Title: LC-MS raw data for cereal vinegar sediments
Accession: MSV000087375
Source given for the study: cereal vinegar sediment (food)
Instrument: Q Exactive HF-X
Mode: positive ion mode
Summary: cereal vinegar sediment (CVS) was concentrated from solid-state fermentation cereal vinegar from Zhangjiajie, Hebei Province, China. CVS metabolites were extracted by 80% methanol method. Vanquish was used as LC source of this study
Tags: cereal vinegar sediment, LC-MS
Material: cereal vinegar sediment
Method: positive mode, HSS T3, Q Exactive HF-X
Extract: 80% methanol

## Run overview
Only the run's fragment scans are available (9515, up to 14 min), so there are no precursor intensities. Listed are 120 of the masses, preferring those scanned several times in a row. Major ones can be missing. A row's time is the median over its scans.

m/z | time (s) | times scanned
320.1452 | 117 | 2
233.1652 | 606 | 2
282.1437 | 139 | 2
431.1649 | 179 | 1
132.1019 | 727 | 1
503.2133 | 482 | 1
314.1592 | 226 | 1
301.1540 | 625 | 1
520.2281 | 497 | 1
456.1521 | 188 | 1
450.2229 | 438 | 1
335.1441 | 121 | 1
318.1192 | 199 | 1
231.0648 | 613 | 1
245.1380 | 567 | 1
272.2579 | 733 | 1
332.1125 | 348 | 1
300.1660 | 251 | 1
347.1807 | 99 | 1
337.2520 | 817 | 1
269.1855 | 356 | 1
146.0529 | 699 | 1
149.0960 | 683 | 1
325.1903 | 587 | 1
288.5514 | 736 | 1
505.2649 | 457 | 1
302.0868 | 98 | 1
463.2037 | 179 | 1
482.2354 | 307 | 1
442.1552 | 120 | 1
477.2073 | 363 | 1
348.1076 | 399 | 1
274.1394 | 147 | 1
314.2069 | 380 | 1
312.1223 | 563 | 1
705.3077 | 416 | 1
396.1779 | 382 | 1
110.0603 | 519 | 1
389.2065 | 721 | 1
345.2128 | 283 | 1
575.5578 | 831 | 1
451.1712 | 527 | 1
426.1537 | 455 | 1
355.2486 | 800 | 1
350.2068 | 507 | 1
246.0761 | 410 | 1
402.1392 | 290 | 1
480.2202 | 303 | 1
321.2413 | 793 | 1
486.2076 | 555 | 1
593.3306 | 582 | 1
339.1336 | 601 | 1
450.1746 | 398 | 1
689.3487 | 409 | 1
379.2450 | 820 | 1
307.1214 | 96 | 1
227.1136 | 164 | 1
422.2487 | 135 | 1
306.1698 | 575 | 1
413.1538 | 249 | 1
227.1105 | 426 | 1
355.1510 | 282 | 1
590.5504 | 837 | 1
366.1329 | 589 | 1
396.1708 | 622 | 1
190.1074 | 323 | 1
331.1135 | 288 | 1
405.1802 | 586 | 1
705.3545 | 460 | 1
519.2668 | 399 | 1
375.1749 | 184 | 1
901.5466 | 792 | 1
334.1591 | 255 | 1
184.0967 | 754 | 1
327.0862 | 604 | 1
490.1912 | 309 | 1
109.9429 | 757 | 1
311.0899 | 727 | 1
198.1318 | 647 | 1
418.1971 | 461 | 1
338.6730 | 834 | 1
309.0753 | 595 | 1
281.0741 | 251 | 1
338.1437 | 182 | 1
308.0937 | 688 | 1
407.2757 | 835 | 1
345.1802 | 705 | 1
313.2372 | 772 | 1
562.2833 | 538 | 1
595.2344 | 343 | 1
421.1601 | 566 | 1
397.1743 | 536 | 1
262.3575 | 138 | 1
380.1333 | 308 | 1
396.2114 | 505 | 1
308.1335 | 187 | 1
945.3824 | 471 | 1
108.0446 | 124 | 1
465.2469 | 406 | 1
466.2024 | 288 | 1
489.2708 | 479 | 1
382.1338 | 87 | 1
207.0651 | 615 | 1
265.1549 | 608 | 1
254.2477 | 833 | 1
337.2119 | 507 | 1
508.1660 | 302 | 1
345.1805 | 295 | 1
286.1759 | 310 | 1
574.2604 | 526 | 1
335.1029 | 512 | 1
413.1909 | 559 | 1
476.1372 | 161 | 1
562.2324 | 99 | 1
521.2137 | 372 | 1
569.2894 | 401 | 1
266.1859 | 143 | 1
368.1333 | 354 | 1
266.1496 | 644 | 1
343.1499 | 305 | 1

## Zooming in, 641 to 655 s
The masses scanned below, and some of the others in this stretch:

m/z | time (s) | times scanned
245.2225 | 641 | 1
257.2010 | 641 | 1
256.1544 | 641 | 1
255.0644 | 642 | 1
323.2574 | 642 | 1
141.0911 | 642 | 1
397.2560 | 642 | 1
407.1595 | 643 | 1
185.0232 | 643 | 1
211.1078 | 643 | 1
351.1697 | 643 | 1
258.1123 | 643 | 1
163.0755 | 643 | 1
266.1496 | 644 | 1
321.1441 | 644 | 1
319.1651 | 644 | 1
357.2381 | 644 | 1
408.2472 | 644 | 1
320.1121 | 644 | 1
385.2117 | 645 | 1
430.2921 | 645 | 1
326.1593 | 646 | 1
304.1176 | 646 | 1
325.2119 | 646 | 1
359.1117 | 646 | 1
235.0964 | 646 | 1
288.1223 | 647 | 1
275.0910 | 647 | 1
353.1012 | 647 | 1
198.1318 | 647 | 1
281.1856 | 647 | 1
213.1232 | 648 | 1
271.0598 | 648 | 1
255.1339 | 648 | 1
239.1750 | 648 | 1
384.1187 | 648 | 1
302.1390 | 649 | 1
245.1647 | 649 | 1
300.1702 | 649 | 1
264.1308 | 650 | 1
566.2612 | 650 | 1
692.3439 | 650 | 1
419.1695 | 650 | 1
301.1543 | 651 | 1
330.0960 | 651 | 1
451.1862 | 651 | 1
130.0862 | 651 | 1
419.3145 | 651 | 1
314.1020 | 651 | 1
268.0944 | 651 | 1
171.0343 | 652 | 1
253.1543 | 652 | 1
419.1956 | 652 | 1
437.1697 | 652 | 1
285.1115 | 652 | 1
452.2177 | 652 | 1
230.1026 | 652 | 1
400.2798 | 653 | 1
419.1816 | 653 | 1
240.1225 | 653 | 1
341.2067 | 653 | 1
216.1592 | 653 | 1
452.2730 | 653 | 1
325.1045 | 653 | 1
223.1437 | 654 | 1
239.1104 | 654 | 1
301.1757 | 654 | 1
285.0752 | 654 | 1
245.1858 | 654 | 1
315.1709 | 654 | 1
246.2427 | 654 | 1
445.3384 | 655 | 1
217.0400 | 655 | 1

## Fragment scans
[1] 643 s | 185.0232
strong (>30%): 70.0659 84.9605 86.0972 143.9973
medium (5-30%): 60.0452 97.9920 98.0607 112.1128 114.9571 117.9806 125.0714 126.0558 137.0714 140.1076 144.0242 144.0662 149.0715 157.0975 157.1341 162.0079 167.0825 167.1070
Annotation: Low-mass fragments fit 60.0452 C2H6NO+.

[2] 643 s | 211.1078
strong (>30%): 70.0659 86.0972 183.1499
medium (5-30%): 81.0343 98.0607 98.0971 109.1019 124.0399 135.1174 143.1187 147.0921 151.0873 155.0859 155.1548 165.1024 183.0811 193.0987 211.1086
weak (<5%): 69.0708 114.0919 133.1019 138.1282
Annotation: C10H15N2O3+; most likely C10H14N2O3 as [M+H]+. No structure assigned. (p = 0.83).
Peaks: 69.0708 = C5H9+; 70.0659 = C4H8N+; 81.0343 = C5H5O+; 86.0972 = C5H12N+; 98.0607 = C5H8NO+; 98.0971 = C6H12N+; 109.1019 = C8H13+; 114.0919 = C6H12NO+ loss of C4H3NO2; 124.0399 = C6H6NO2+ loss of C4H9NO; 147.0921 = C9H11N2+ loss of CH2O2 + H2O; 151.0873 = C8H11N2O+ loss of C2H4O2; 165.1024 = C9H13N2O+ loss of CH2O2; 193.0987 = C10H13N2O2+ loss of H2O; 211.1086 = C10H15N2O3+ (precursor)

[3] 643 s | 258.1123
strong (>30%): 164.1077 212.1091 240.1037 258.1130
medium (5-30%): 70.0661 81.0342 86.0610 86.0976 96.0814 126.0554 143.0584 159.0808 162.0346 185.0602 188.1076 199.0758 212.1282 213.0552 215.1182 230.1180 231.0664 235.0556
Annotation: The ion is C15H16NO3+. (p = 0.99).
Peaks: 70.0661 = C4H8N+; 81.0342 = C5H5O+; 86.0610 = C4H8NO+; 96.0814 = C6H10N+; 126.0554 = C6H8NO2+; 159.0808 = C11H11O+ loss of C4H5NO2; 185.0602 = C12H9O2+ loss of C3H7NO; 188.1076 = C12H14NO+ loss of C3H2O2; 199.0758 = C13H11O2+ loss of C2H5NO; 213.0552 = C13H9O3+ loss of C2H7N; 230.1180 = C14H16NO2+ loss of CO; 240.1037 = C15H14NO2+ loss of H2O; 258.1130 = C15H16NO3+ (precursor)
Candidates for C15H15NO3 [M+H]+, with the chance of each: Cc1occc1C(=O)NC1c2ccccc2CC1O (0.15); not listed (0.85)

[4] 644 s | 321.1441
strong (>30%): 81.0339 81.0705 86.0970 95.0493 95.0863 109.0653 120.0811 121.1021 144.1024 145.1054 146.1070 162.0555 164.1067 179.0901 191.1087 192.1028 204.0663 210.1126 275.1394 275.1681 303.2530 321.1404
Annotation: Best ion formula, uncertain: C16H21N2O5+. Another ion of the same compound would help confirm this. (p = 0.74).
Peaks: 81.0339 = C5H5O+; 81.0705 = C6H9+; 86.0970 = C5H12N+; 95.0493 = C6H7O+; 95.0863 = C7H11+; 109.0653 = C7H9O+; 120.0811 = C8H10N+; 121.1021 = C9H13+; 144.1024 = C7H14NO2+; 162.0555 = C9H8NO2+; 192.1028 = C11H14NO2+; 204.0663 = C11H10NO3+; 210.1126 = C11H16NO3+; 275.1394 = C15H19N2O3+ loss of CH2O2

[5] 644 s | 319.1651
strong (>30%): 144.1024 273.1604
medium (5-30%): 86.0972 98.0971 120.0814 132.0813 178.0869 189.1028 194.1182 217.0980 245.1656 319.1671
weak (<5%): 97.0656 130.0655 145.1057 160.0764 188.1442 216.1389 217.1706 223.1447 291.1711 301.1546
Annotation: The ion is C17H23N2O4+. (p = 1.00).
Peaks: 86.0972 = C5H12N+; 98.0971 = C6H12N+; 120.0814 = C8H10N+; 132.0813 = C9H10N+; 144.1024 = C7H14NO2+; 178.0869 = C10H12NO2+; 189.1028 = C11H13N2O+; 194.1182 = C11H16NO2+; 217.0980 = C12H13N2O2+; 217.1706 = C14H21N2+; 245.1656 = C15H21N2O+ loss of C2H2O3; 273.1604 = C16H21N2O2+ loss of CH2O2; 291.1711 = C16H23N2O3+ loss of CO; 319.1671 = C17H23N2O4+ (precursor)

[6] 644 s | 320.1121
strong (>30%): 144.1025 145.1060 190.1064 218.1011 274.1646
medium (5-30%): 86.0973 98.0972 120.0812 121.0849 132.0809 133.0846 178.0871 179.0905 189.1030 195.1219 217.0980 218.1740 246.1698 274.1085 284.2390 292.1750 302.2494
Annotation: Low-mass fragments fit 144.1025 C7H14NO2+, 132.0809 C9H10N+, 120.0812 C8H10N+, 98.0972 C6H12N+, 86.0973 C5H12N+. Commonly read as 120.0812 (phenylalanine immonium), 86.0973 (leucine or isoleucine immonium), though other structures fit.

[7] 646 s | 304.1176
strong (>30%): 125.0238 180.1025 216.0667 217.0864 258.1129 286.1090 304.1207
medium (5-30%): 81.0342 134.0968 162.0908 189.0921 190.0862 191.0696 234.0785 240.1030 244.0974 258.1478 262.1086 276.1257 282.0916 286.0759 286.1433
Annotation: Best ion formula, uncertain: C16H18NO5+. (p = 0.84).
Peaks: 81.0342 = C5H5O+; 125.0238 = C6H5O3+; 134.0968 = C9H12N+; 180.1025 = C10H14NO2+; 189.0921 = C12H13O2+; 190.0862 = C11H12NO2+; 216.0667 = C12H10NO3+ loss of C4H8O2; 217.0864 = C13H13O3+ loss of C3H5NO2; 240.1030 = C15H14NO2+ loss of CH2O2 + H2O; 244.0974 = C14H14NO3+ loss of C2H4O2; 258.1129 = C15H16NO3+ loss of CH2O2; 262.1086 = C14H16NO4+ loss of C2H2O; 286.1090 = C16H16NO4+ loss of H2O; 304.1207 = C16H18NO5+ (precursor)

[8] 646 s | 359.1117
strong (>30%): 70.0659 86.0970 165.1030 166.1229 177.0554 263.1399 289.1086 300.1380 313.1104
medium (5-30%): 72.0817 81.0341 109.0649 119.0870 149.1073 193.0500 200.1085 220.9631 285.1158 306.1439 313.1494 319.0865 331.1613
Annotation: Low-mass fragments fit 165.1030 C9H13N2O+, 109.0649 C7H9O+, 86.0970 C5H12N+, 81.0341 C5H5O+, 72.0817 C4H10N+, 70.0659 C4H8N+. Commonly read as 86.0970 (leucine or isoleucine immonium), 70.0659 (proline immonium), though other structures fit.

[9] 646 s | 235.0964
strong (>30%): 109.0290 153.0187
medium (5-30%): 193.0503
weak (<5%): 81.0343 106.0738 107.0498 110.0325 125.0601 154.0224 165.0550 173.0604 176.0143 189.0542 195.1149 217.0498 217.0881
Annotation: C13H15O4+; most likely C13H14O4 as [M+H]+. No structure assigned. (p = 0.74).
Peaks: 109.0290 = C6H5O2+; 153.0187 = C7H5O4+ loss of C6H10; 193.0503 = C10H9O4+ loss of C3H6

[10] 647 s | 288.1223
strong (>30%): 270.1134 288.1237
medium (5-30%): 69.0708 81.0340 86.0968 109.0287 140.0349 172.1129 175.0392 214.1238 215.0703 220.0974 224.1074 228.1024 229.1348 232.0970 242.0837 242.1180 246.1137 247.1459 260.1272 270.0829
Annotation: The ion is C16H18NO4+. (p = 0.95).
Peaks: 69.0708 = C5H9+; 81.0340 = C5H5O+; 86.0968 = C5H12N+; 109.0287 = C6H5O2+; 140.0349 = C6H6NO3+; 172.1129 = C12H14N+; 175.0392 = C10H7O3+; 214.1238 = C14H16NO+ loss of C2H2O3; 215.0703 = C13H11O3+ loss of C3H7NO; 220.0974 = C12H14NO3+ loss of C4H4O; 224.1074 = C15H14NO+ loss of CH2O2 + H2O; 228.1024 = C14H14NO2+ loss of C2H4O2; 232.0970 = C13H14NO3+ loss of C3H4O; 242.1180 = C15H16NO2+ loss of CH2O2; 246.1137 = C14H16NO3+ loss of C2H2O; 270.1134 = C16H16NO3+ loss of H2O; 288.1237 = C16H18NO4+ (precursor)

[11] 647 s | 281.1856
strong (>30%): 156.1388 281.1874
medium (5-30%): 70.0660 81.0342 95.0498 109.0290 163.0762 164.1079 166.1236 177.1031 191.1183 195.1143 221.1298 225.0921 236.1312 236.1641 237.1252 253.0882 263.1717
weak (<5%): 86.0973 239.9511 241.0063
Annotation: Best ion formula, uncertain: C15H25N2O3+. (p = 0.72).
Peaks: 70.0660 = C4H8N+; 81.0342 = C5H5O+; 86.0973 = C5H12N+; 95.0498 = C6H7O+; 109.0290 = C6H5O2+; 156.1388 = C9H18NO+; 163.0762 = C10H11O2+; 164.1079 = C10H14NO+; 166.1236 = C10H16NO+; 177.1031 = C10H13N2O+; 191.1183 = C11H15N2O+ loss of C4H10O2; 195.1143 = C10H15N2O2+ loss of C5H10O; 221.1298 = C12H17N2O2+ loss of C3H8O; 237.1252 = C12H17N2O3+ loss of C3H8; 281.1874 = C15H25N2O3+ (precursor)

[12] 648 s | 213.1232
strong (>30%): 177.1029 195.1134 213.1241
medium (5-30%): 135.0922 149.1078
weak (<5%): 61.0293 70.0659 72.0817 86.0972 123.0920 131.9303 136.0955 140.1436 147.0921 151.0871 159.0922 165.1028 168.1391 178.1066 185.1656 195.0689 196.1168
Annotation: C10H17N2O3+; most likely C10H16N2O3 as [M+H]+. No structure assigned. (p = 0.99).
Peaks: 61.0293 = C2H5O2+; 72.0817 = C4H10N+; 135.0922 = C8H11N2+ loss of C2H6O3; 149.1078 = C9H13N2+ loss of CH2O2 + H2O; 151.0871 = C8H11N2O+ loss of C2H6O2; 165.1028 = C9H13N2O+ loss of CH4O2; 177.1029 = C10H13N2O+ loss of 2 H2O; 195.1134 = C10H15N2O2+ loss of H2O; 213.1241 = C10H17N2O3+ (precursor)
Candidates for C10H16N2O3 [M+H]+, with the chance of each: Cc1cnc(C)c(CC(O)C(O)CO)n1 (in silico) (0.08); 4-(5,6-dimethylpyrazin-2-yl)butane-1,2,3-triol, Cc1ncc(CC(O)C(O)CO)nc1C (0.07); Cc1cnc(CC(O)C(O)CO)c(C)n1 (in silico) (0.04); not listed (0.81)

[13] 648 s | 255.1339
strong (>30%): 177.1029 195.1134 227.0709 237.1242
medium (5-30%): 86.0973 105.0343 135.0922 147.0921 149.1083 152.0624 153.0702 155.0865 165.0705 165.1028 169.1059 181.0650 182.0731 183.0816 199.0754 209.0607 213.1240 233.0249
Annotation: C12H19N2O4+; most likely C12H18N2O4 as [M+H]+. No structure assigned. (p = 0.92).
Peaks: 86.0973 = C5H12N+; 105.0343 = C7H5O+; 135.0922 = C8H11N2+; 147.0921 = C9H11N2+; 149.1083 = C9H13N2+; 165.1028 = C9H13N2O+ loss of C3H6O3; 177.1029 = C10H13N2O+ loss of C2H6O3; 195.1134 = C10H15N2O2+ loss of C2H4O2; 213.1240 = C10H17N2O3+ loss of C2H2O; 237.1242 = C12H17N2O3+ loss of H2O

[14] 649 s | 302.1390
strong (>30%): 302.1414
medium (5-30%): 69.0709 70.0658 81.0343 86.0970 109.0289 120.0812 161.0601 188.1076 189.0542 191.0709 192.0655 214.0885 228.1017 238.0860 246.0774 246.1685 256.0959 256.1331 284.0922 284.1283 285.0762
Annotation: The ion is C17H20NO4+. (p = 0.99).
Peaks: 69.0709 = C5H9+; 70.0658 = C4H8N+; 81.0343 = C5H5O+; 86.0970 = C5H12N+; 109.0289 = C6H5O2+; 120.0812 = C8H10N+; 161.0601 = C10H9O2+; 188.1076 = C12H14NO+; 191.0709 = C11H11O3+; 192.0655 = C10H10NO3+; 246.0774 = C13H12NO4+ loss of C4H8; 302.1414 = C17H20NO4+ (precursor)

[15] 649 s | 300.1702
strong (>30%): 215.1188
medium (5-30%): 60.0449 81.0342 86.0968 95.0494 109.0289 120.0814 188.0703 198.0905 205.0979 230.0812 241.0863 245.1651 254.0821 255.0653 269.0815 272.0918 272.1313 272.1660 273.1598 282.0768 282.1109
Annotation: Mass differences fit HCN to 273.1598. Low-mass fragments fit 120.0814 C8H10N+, 109.0289 C6H5O2+, 95.0494 C6H7O+, 86.0968 C5H12N+, 81.0342 C5H5O+, 60.0449 C2H6NO+. Tentative formulas, best first: C17H22N3O2+, score 0.43.

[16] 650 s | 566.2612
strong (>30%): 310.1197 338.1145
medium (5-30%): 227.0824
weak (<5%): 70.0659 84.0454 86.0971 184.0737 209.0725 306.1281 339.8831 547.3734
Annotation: C29H36N5O7+; most likely C29H35N5O7 as [M+H]+. No structure assigned. (p = 0.98). Likely class: Carboxylic acids and derivatives.
Peaks: 227.0824 = C13H11N2O2+; 310.1197 = C17H16N3O3+; 338.1145 = C18H16N3O4+
Candidates for C29H35N5O7 [M+H]+, with the chance of each: Cc1nc(C(=O)NC(CCC(=O)O)C(=O)NC(CC(C)C)C(=O)N2CCCC2C(=O)O)cc2c1[nH]c1ccccc12 (in silico) (0.07); CCC(C)C(NC(=O)C(CCC(=O)O)NC(=O)c1cc2c([nH]c3ccccc32)c(C)n1)C(=O)N1CCCC1C(=O)O (in silico) (0.07); not listed (0.86)

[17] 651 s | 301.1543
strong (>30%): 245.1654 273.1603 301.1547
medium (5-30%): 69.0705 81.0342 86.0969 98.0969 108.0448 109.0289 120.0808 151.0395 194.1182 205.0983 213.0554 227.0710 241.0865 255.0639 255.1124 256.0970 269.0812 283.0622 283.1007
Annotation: Best ion formula, uncertain: C17H21N2O3+. (p = 0.82).
Peaks: 69.0705 = C5H9+; 81.0342 = C5H5O+; 86.0969 = C5H12N+; 98.0969 = C6H12N+; 108.0448 = C6H6NO+; 109.0289 = C6H5O2+; 120.0808 = C8H10N+; 151.0395 = C8H7O3+; 194.1182 = C11H16NO2+; 205.0983 = C11H13N2O2+ loss of C6H8O; 213.0554 = C13H9O3+ loss of C4H12N2; 227.0710 = C14H11O3+ loss of C3H10N2; 241.0865 = C15H13O3+ loss of C2H8N2; 245.1654 = C15H21N2O+ loss of C2O2; 256.0970 = C15H14NO3+ loss of C2H7N; 273.1603 = C16H21N2O2+ loss of CO; 301.1547 = C17H21N2O3+ (precursor)

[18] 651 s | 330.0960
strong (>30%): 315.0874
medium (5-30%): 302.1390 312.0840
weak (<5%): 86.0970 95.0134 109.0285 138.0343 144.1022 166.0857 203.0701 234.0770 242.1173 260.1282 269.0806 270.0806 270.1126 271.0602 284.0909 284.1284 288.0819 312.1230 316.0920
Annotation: Tentative formulas, best first: C17H16NO6+, score 0.73. Top candidate: [M+H]+ of C17H15NO6.

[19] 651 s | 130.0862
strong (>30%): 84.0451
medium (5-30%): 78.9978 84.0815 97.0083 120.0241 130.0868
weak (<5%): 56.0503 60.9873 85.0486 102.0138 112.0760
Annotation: The ion is C6H12NO2+. (p = 1.00).
Peaks: 84.0451 = C4H6NO+ loss of C2H6O; 84.0815 = C5H10N+ loss of CH2O2; 130.0868 = C6H12NO2+ (precursor)

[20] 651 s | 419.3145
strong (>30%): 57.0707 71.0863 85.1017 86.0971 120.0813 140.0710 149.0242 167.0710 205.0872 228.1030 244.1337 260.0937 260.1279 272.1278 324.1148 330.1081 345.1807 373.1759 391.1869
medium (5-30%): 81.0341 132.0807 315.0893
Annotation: Low-mass fragments fit 140.0710 C7H10NO2+, 120.0813 C8H10N+, 86.0971 C5H12N+, 85.1017 C6H13+, 81.0341 C5H5O+, 71.0863 C5H11+, 57.0707 C4H9+. Commonly read as 120.0813 (phenylalanine immonium), 86.0971 (leucine or isoleucine immonium), though other structures fit.

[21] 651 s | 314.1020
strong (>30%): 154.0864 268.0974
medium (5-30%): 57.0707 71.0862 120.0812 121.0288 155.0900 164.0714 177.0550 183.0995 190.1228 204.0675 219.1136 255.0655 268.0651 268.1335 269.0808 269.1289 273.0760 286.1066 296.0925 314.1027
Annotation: C17H16NO5+; most likely C17H15NO5 as [M+H]+. No structure assigned. (p = 0.83).
Peaks: 57.0707 = C4H9+; 120.0812 = C8H10N+; 121.0288 = C7H5O2+; 164.0714 = C9H10NO2+; 177.0550 = C10H9O3+; 255.0655 = C15H11O4+ loss of C2H5NO; 268.0974 = C16H14NO3+ loss of CH2O2; 273.0760 = C15H13O5+ loss of C2H3N; 296.0925 = C17H14NO4+ loss of H2O; 314.1027 = C17H16NO5+ (precursor)
Candidates for C17H15NO5 [M+H]+, with the chance of each: O=C(NC(Cc1ccccc1)C(=O)O)C(=O)c1ccc(O)cc1 (in silico) (0.07); Benorilate, CC(=O)Nc1ccc(OC(=O)c2ccccc2OC(C)=O)cc1 (0.07); not listed (0.86)

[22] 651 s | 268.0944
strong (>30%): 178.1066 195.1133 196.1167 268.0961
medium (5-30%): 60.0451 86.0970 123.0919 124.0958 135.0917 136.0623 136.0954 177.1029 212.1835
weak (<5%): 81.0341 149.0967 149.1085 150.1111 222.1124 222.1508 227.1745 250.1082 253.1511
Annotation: Best ion formula, uncertain: C14H15NNaO3+. Another ion of the same compound would help confirm this. Some main peaks are unassigned, so the spectrum may be mixed.

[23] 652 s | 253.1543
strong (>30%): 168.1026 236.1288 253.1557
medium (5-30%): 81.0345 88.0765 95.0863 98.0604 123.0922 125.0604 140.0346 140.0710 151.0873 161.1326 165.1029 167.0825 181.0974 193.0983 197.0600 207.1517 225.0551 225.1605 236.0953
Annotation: The ion is C13H21N2O3+. (p = 0.94).
Peaks: 81.0345 = C5H5O+; 88.0765 = C4H10NO+; 95.0863 = C7H11+; 98.0604 = C5H8NO+; 123.0922 = C7H11N2+; 125.0604 = C7H9O2+; 140.0346 = C6H6NO3+; 140.0710 = C7H10NO2+; 151.0873 = C8H11N2O+; 161.1326 = C12H17+ loss of CH4N2O3; 165.1029 = C9H13N2O+ loss of C4H8O2; 167.0825 = C8H11N2O2+ loss of C5H10O; 168.1026 = C9H14NO2+ loss of C4H7NO; 181.0974 = C9H13N2O2+ loss of C4H8O; 193.0983 = C10H13N2O2+ loss of C3H8O; 225.1605 = C12H21N2O2+ loss of CO; 236.1288 = C13H18NO3+ loss of NH3; 253.1557 = C13H21N2O3+ (precursor)

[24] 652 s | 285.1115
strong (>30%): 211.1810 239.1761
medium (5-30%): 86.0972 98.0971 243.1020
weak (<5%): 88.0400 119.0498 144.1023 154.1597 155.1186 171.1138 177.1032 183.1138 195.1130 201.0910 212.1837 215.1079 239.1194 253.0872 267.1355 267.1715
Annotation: Low-mass fragments fit 98.0971 C6H12N+, 86.0972 C5H12N+.

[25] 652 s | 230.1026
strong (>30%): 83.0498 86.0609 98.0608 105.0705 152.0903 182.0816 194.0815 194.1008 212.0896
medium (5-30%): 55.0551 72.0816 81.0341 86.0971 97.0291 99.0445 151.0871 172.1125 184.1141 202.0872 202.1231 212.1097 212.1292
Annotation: The ion is C10H16NO5+. (p = 0.99).
Peaks: 55.0551 = C4H7+; 72.0816 = C4H10N+; 81.0341 = C5H5O+; 83.0498 = C5H7O+; 86.0609 = C4H8NO+; 86.0971 = C5H12N+; 97.0291 = C5H5O2+; 98.0608 = C5H8NO+; 99.0445 = C5H7O2+; 105.0705 = C8H9+; 182.0816 = C9H12NO3+ loss of CH4O2; 194.0815 = C10H12NO3+ loss of 2 H2O

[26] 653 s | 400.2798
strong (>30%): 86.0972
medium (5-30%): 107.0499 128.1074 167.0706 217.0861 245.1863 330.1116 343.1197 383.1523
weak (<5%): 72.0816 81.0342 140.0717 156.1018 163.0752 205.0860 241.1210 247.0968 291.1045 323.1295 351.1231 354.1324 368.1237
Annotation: C20H38N3O5+; most likely C20H37N3O5 as [M+H]+. No structure assigned. Another ion of the same compound would help confirm this. (p = 0.90).
Peaks: 86.0972 = C5H12N+; 107.0499 = C7H7O+; 128.1074 = C7H14NO+; 163.0752 = C10H11O2+; 167.0706 = C9H11O3+; 205.0860 = C12H13O3+; 217.0861 = C13H13O3+; 245.1863 = C12H25N2O3+

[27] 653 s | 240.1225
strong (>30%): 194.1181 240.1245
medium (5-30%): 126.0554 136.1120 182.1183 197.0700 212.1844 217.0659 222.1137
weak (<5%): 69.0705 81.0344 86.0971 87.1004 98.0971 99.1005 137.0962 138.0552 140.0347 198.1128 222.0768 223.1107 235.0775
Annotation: C12H18NO4+; most likely C12H17NO4 as [M+H]+. No structure assigned. (p = 0.97).
Peaks: 69.0705 = C5H9+; 81.0344 = C5H5O+; 86.0971 = C5H12N+; 98.0971 = C6H12N+; 126.0554 = C6H8NO2+; 136.1120 = C9H14N+; 137.0962 = C9H13O+; 138.0552 = C7H8NO2+; 140.0347 = C6H6NO3+; 182.1183 = C10H16NO2+ loss of C2H2O2; 194.1181 = C11H16NO2+ loss of CH2O2; 197.0700 = C9H11NO4+•; 198.1128 = C10H16NO3+ loss of C2H2O; 222.1137 = C12H16NO3+ loss of H2O; 240.1245 = C12H18NO4+ (precursor)

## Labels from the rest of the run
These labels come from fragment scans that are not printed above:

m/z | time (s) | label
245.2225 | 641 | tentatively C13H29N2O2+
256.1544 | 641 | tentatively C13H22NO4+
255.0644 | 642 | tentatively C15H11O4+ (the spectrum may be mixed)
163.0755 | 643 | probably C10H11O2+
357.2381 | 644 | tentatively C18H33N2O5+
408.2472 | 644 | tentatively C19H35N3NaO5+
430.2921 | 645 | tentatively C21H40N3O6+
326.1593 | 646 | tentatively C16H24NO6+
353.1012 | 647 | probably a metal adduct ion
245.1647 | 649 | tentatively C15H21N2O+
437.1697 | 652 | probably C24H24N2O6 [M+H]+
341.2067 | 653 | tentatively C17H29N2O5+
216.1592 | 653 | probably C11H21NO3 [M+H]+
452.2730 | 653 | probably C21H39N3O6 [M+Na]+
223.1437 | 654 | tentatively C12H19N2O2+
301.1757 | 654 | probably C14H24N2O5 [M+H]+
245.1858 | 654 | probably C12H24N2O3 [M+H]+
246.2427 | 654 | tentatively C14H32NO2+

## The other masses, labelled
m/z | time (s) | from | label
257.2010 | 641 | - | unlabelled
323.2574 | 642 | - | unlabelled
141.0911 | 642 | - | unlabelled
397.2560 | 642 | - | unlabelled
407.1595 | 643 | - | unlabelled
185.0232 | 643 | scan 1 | unlabelled
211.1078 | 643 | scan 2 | probably C10H14N2O3 [M+H]+
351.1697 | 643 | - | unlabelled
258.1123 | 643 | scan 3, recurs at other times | C15H16NO3+ (perhaps background, or a peak's tail)
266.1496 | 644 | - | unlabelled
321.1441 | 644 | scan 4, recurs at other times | tentatively C16H21N2O5+ (perhaps background, or a peak's tail)
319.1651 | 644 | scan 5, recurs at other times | C17H23N2O4+ (perhaps background, or a peak's tail)
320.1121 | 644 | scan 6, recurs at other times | unlabelled (perhaps background, or a peak's tail)
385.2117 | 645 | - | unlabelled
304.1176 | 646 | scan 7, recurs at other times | tentatively C16H18NO5+ (perhaps background, or a peak's tail)
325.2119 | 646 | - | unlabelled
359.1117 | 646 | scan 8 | unlabelled
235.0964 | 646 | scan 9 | probably C13H14O4 [M+H]+
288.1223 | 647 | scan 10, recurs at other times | C16H18NO4+ (perhaps background, or a peak's tail)
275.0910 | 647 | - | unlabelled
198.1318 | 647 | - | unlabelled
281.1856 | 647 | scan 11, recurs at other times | tentatively C15H25N2O3+ (perhaps background, or a peak's tail)
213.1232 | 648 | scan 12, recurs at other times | probably C10H16N2O3 [M+H]+ (perhaps background, or a peak's tail)
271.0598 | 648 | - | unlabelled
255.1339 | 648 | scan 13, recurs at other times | probably C12H18N2O4 [M+H]+ (perhaps background, or a peak's tail)
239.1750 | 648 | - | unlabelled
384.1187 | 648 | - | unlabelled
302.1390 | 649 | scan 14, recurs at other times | C17H20NO4+ (perhaps background, or a peak's tail)
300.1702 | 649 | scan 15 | unlabelled
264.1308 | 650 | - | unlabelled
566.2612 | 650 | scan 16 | probably C29H35N5O7 [M+H]+
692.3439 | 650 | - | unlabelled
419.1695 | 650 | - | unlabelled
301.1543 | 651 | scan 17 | tentatively C17H21N2O3+
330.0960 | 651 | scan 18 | unlabelled
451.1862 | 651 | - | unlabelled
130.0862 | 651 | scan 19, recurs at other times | C6H12NO2+ (perhaps background, or a peak's tail)
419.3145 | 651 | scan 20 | unlabelled
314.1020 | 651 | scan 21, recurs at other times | probably C17H15NO5 [M+H]+ (perhaps background, or a peak's tail)
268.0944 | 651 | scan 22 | tentatively C14H15NNaO3+ (the spectrum may be mixed)
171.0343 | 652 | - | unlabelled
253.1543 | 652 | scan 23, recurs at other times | C13H21N2O3+ (perhaps background, or a peak's tail)
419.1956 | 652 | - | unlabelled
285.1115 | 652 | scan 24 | unlabelled
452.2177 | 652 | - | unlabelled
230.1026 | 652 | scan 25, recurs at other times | C10H16NO5+ (perhaps background, or a peak's tail)
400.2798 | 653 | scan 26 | probably C20H37N3O5 [M+H]+
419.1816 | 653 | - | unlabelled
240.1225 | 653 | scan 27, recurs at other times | probably C12H17NO4 [M+H]+ (perhaps background, or a peak's tail)
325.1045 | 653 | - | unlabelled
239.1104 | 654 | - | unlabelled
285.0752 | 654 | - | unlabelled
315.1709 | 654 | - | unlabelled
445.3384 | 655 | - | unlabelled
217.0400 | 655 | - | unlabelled